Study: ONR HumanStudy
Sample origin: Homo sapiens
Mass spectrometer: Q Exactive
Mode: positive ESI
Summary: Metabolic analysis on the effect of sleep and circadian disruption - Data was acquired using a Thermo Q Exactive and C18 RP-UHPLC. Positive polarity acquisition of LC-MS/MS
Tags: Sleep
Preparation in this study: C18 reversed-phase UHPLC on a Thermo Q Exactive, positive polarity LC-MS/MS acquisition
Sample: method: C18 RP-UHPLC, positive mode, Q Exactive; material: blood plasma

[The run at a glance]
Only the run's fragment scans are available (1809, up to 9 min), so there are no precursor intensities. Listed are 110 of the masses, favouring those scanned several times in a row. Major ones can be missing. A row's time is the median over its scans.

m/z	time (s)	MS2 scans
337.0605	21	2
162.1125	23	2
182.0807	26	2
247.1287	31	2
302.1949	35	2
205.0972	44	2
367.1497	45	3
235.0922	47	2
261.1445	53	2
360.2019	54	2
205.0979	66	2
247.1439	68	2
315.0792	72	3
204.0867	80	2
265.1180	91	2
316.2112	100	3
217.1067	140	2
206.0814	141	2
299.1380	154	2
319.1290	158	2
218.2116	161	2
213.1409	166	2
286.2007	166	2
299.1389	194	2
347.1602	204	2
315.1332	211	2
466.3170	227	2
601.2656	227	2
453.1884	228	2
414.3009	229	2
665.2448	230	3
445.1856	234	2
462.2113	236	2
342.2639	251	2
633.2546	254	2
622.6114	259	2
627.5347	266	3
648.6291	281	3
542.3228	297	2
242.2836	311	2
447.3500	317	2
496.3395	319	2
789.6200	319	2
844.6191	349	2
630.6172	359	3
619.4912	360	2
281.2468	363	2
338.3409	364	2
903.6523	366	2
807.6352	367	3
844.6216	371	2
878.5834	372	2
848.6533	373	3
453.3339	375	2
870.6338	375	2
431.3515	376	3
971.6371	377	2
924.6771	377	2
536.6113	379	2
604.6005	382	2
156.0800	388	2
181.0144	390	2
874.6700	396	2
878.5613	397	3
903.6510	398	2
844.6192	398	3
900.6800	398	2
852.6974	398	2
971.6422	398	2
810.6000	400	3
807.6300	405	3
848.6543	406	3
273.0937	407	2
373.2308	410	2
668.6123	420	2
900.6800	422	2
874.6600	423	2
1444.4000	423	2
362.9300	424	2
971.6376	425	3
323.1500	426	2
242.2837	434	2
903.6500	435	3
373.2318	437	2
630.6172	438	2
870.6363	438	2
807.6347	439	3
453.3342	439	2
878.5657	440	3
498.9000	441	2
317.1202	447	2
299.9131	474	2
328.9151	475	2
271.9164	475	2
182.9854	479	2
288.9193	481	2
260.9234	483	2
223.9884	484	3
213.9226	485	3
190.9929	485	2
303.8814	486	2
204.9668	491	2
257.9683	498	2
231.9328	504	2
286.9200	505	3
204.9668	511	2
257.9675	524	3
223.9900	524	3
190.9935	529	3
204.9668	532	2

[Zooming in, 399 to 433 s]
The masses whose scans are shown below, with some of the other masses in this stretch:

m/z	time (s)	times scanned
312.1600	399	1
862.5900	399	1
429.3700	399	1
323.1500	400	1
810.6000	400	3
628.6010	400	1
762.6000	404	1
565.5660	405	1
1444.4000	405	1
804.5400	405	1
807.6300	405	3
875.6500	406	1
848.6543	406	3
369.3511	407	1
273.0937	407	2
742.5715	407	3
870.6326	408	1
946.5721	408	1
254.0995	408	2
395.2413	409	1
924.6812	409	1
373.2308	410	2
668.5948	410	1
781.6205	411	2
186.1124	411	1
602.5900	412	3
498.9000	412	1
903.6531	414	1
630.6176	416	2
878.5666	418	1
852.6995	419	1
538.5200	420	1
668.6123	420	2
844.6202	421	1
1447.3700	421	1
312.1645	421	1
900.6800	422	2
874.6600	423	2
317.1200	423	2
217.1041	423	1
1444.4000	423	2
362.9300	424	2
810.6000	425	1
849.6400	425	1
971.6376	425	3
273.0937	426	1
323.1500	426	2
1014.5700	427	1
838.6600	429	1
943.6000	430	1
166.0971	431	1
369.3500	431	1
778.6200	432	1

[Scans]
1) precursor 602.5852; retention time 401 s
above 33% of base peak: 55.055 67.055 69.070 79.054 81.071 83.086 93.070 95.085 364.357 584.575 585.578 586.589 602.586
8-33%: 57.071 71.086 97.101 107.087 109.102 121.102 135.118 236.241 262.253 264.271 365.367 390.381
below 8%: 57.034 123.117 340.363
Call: Level 4: C40H76NO2+.
Peak formulas, by exact mass:
- 55.055 C4H7+
- 57.034 C3H5O+
- 57.071 C4H9+
- 67.055 C5H7+
- 69.070 C5H9+
- 71.086 C5H11+
- 79.054 C6H7+
- 81.071 C6H9+
- 83.086 C6H11+
- 93.070 C7H9+
- 95.085 C7H11+
- 97.101 C7H13+
- 121.102 C9H13+
- 123.117 C9H15+
- 262.253 C18H32N+
- 364.357 C24H46NO+
- 584.575 C40H74NO+
- 602.586 precursor

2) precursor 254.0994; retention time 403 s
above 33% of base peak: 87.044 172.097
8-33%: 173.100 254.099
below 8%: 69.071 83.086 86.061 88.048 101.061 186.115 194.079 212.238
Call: Tentatively 2-[acetyl(2-acetyloxyethyl)amino]ethyl acetate, CC(=O)OCCN(CCOC(C)=O)C(C)=O (C10H17NO5, [M+Na]+). Class: Carboxylic acids and derivatives.
Structure candidates for C10H17NO5 [M+Na]+, most likely first:
- 2-[acetyl(2-acetyloxyethyl)amino]ethyl acetate, CC(=O)OCCN(CCOC(C)=O)C(C)=O: 0.65
- something else: 0.35
Peak formulas, by exact mass:
- 87.044 C4H7O2+
- 172.097 C8H14NO3+
- 194.079 C8H13NNaO3+
- 254.099 precursor

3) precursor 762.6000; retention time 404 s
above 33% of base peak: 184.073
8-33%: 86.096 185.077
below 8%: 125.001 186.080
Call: Fragments are those of a phosphatidylcholine. Mass fits PC 34:0, C42H84NO8P, as [M+H]+.
Peak formulas, by exact mass:
- 86.096 C5H12N+
- 184.073 C5H15NO4P+

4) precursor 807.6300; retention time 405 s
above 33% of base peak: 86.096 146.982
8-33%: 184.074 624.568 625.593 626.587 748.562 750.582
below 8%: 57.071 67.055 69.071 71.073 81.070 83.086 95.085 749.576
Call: Tentatively the lipid SM 40:2;O2 (C45H89N2O6P, [M+Na]+).
Peak formulas, by exact mass:
- 57.071 C4H9+
- 67.055 C5H7+
- 81.070 C6H9+
- 86.096 C5H12N+
- 95.085 C7H11+
- 146.982 C2H5NaO4P+
- 748.562 C42H80NNaO6P+

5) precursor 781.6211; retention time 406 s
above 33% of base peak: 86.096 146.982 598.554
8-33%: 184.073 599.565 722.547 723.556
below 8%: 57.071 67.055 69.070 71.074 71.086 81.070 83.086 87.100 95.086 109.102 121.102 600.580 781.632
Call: Likely formula C43H87N2O6P ([M+Na]+, ion C43H87N2NaO6P+).
Peak formulas, by exact mass:
- 57.071 C4H9+
- 81.070 C6H9+
- 86.096 C5H12N+
- 95.086 C7H11+
- 146.982 C2H5NaO4P+
- 722.547 C40H78NNaO6P+

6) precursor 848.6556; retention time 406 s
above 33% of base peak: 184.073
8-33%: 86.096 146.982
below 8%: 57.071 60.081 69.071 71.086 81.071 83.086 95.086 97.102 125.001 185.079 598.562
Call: Ion formula probably C50H91NO7P+. This scan alone may not settle the call.
Peak formulas, by exact mass:
- 57.071 C4H9+
- 83.086 C6H11+
- 86.096 C5H12N+
- 184.073 C5H15NO4P+

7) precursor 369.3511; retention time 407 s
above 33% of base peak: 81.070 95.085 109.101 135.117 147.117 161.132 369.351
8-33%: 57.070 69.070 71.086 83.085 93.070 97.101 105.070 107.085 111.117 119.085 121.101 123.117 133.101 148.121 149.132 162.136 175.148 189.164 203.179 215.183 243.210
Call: Ion formula C27H45+; adduct and structure open. Class: Steroids and steroid derivatives.
Peak formulas, by exact mass:
- 57.070 C4H9+
- 69.070 C5H9+
- 71.086 C5H11+
- 81.070 C6H9+
- 83.085 C6H11+
- 93.070 C7H9+
- 95.085 C7H11+
- 97.101 C7H13+
- 105.070 C8H9+
- 107.085 C8H11+
- 109.101 C8H13+
- 111.117 C8H15+
- 119.085 C9H11+
- 121.101 C9H13+
- 123.117 C9H15+
- 133.101 C10H13+
- 135.117 C10H15+
- 147.117 C11H15+
- 149.132 C11H17+
- 161.132 C12H17+
- 175.148 C13H19+
- 189.164 C14H21+
- 203.179 C15H23+
- 243.210 C18H27+
- 369.351 precursor

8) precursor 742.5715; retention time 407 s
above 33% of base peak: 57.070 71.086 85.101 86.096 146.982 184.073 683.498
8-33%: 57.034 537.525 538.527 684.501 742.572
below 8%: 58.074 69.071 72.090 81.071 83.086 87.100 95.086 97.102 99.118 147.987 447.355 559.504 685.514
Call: Likely formula C40H82NO7P ([M+Na]+, ion C40H82NNaO7P+). Class: Glycerophospholipids.
Peak formulas, by exact mass:
- 57.034 C3H5O+
- 57.070 C4H9+
- 71.086 C5H11+
- 85.101 C6H13+
- 86.096 C5H12N+
- 95.086 C7H11+
- 99.118 C7H15+
- 146.982 C2H5NaO4P+
- 537.525 C35H69O3+
- 559.504 C35H68NaO3+
- 683.498 C37H73NaO7P+
- 742.572 precursor

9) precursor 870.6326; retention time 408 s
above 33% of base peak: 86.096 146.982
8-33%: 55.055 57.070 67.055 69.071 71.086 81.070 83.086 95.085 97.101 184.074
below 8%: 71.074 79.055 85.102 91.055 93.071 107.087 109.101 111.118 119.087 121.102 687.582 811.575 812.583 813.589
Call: Probably PC O-42:6, C50H90NO7P, as [M+Na]+. This ion alone may not settle the call.
Peak formulas, by exact mass:
- 55.055 C4H7+
- 57.070 C4H9+
- 67.055 C5H7+
- 69.071 C5H9+
- 71.086 C5H11+
- 79.055 C6H7+
- 81.070 C6H9+
- 83.086 C6H11+
- 85.102 C6H13+
- 86.096 C5H12N+
- 91.055 C7H7+
- 93.071 C7H9+
- 95.085 C7H11+
- 97.101 C7H13+
- 109.101 C8H13+
- 146.982 C2H5NaO4P+

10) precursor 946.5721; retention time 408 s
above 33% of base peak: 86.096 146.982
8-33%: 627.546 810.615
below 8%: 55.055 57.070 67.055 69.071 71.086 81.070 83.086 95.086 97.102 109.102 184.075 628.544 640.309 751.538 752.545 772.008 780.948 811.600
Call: Small ions: 95.086 C7H11+, 86.096 C5H12N+.

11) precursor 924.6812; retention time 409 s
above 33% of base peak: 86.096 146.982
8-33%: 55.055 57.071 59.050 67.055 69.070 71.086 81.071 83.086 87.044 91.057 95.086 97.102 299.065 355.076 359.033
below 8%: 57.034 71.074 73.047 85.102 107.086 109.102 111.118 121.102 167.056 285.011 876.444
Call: Small ions: 111.118 C8H15+, 97.102 C7H13+, 95.086 C7H11+, 87.044 C4H7O2+, 86.096 C5H12N+, 83.086 C6H11+, 81.071 C6H9+, 71.086 C5H11+, 69.070 C5H9+, 67.055 C5H7+, 59.050 C3H7O+, 57.071 C4H9+, 55.055 C4H7+.

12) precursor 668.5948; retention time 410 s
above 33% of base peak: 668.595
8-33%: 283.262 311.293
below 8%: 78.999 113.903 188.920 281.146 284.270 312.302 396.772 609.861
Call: [M+Na]+ of Cer 42:3;O2, C42H79NO3. This ion alone may not settle the call.
Peak formulas, by exact mass:
- 283.262 C18H35O2+
- 311.293 C20H39O2+
- 668.595 precursor

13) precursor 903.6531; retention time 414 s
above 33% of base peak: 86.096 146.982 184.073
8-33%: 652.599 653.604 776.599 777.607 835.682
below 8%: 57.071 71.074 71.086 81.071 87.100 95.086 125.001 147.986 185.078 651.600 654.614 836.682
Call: Small ions: 86.096 C5H12N+, 57.071 C4H9+.

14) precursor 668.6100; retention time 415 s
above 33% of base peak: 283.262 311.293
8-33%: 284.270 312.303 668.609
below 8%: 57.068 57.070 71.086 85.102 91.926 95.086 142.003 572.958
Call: Small ions: 57.070 C4H9+. Candidate ion formulas, none certain: C41H83NO3P+, score 0.10.

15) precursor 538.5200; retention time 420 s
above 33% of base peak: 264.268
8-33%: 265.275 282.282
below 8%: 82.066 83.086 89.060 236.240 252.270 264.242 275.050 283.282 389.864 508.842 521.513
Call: Lipid Cer 18:1;O2/16:0 (C34H67NO3, [M+H]+), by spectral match. Double-bond positions are not determined. Belongs to ceramide.
Peak formulas, by exact mass:
- 252.270 C17H34N+
- 264.268 C18H34N+

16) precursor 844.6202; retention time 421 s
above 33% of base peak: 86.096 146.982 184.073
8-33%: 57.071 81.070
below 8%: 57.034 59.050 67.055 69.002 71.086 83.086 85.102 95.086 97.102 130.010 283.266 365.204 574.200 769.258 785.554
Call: [M+Na]+ of PC O-40:5, C48H88NO7P. This ion alone may not settle the call.
Peak formulas, by exact mass:
- 57.034 C3H5O+
- 57.071 C4H9+
- 67.055 C5H7+
- 71.086 C5H11+
- 81.070 C6H9+
- 83.086 C6H11+
- 85.102 C6H13+
- 86.096 C5H12N+
- 95.086 C7H11+
- 146.982 C2H5NaO4P+

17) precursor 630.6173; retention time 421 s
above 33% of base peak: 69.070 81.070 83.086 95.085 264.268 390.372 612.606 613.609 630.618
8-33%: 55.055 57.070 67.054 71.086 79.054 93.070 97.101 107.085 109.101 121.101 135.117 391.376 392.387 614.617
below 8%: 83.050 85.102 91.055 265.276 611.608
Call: Cer 18:1;O2/24:1, C42H81NO3, [M+H-H2O]+; ceramide by its class-specific fragments.
Peak formulas, by exact mass:
- 55.055 C4H7+
- 57.070 C4H9+
- 67.054 C5H7+
- 69.070 C5H9+
- 71.086 C5H11+
- 79.054 C6H7+
- 81.070 C6H9+
- 83.050 C5H7O+
- 83.086 C6H11+
- 85.102 C6H13+
- 91.055 C7H7+
- 93.070 C7H9+
- 95.085 C7H11+
- 97.101 C7H13+
- 107.085 C8H11+
- 109.101 C8H13+
- 121.101 C9H13+
- 135.117 C10H15+
- 264.268 C18H34N+
- 390.372 C26H48NO+
- 392.387 C26H50NO+
- 612.606 C42H78NO+
- 630.618 precursor

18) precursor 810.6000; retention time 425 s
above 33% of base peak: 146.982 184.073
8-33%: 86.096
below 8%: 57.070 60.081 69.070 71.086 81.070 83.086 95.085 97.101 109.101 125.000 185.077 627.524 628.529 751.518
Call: Likely formula C46H84NO8P ([M+H]+, ion C46H85NO8P+). Class: Glycerophospholipids.
Peak formulas, by exact mass:
- 86.096 C5H12N+
- 184.073 C5H15NO4P+

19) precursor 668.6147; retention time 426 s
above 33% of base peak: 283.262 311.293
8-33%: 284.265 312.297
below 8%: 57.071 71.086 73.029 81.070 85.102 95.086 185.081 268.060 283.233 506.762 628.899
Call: Ion formula probably C41H82NO5+.
Peak formulas, by exact mass:
- 283.262 C18H35O2+
- 311.293 C20H39O2+

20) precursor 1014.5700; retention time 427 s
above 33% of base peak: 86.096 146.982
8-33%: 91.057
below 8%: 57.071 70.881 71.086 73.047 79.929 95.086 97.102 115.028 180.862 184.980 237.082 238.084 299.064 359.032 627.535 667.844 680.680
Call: Small ions: 97.102 C7H13+, 95.086 C7H11+, 86.096 C5H12N+.

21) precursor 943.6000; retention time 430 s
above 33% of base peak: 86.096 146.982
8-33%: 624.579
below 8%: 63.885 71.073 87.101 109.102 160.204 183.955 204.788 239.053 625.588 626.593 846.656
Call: Small ions: 109.102 C8H13+, 86.096 C5H12N+.

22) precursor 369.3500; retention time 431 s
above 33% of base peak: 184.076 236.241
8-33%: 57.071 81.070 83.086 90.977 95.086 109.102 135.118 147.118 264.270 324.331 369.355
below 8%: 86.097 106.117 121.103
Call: Small ions: 109.102 C8H13+, 95.086 C7H11+, 86.097 C5H12N+, 83.086 C6H11+, 81.070 C6H9+, 57.071 C4H9+.

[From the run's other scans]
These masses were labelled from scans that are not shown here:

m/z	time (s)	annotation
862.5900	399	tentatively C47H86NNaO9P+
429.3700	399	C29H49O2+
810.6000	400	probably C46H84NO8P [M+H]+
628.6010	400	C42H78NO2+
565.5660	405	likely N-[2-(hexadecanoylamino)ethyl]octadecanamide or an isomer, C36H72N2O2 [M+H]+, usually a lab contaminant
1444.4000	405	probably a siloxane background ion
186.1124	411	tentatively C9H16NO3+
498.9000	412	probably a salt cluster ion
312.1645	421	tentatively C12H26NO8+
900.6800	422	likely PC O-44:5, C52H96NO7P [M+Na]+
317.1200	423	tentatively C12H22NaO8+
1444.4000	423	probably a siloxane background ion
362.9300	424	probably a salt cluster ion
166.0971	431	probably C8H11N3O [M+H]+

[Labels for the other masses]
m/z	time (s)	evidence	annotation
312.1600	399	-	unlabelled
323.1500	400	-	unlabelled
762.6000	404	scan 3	PC 34:0, C42H84NO8P [M+H]+
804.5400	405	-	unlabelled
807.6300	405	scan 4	tentatively SM 40:2;O2, C45H89N2O6P [M+Na]+
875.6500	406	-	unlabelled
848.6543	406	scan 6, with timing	probably [M+H]+ of the molecule that gives 870.6326 (likely PC O-42:6)
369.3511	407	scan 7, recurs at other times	C27H45+ (perhaps background, or a peak's tail)
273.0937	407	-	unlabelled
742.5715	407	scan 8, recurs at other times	probably C40H82NO7P [M+Na]+ (perhaps background, or a peak's tail)
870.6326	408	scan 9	likely PC O-42:6, C50H90NO7P [M+Na]+
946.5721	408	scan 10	unlabelled
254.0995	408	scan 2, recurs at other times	tentatively 2-[acetyl(2-acetyloxyethyl)amino]ethyl acetate, C10H17NO5 [M+Na]+, usually a lab contaminant (perhaps background, or a peak's tail)
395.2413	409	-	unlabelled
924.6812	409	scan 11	unlabelled
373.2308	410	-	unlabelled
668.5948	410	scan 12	likely Cer 42:3;O2, C42H79NO3 [M+Na]+
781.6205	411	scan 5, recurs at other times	probably C43H87N2O6P [M+Na]+ (perhaps background, or a peak's tail)
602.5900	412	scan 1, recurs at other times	C40H76NO2+ (perhaps background, or a peak's tail)
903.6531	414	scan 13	unlabelled
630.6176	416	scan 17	Cer 18:1;O2/24:1, C42H81NO3 [M+H-H2O]+
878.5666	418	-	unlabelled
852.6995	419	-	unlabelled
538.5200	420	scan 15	putatively Cer 18:1;O2/16:0, C34H67NO3 [M+H]+
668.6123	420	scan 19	tentatively C41H82NO5+
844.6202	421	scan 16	likely PC O-40:5, C48H88NO7P [M+Na]+
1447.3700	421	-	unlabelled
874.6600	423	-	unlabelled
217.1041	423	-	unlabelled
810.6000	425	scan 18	probably C46H84NO8P [M+H]+
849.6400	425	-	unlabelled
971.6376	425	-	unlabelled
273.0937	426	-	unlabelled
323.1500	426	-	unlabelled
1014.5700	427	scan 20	unlabelled
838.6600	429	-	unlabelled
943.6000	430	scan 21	unlabelled
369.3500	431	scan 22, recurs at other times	unlabelled (perhaps background, or a peak's tail)
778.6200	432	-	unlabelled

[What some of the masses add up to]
- At 408 s, 2 masses probably come from one molecule, likely PC O-42:6 (C50H90NO7P): 870.6326 [M+Na]+ and 848.6543 [M+H]+.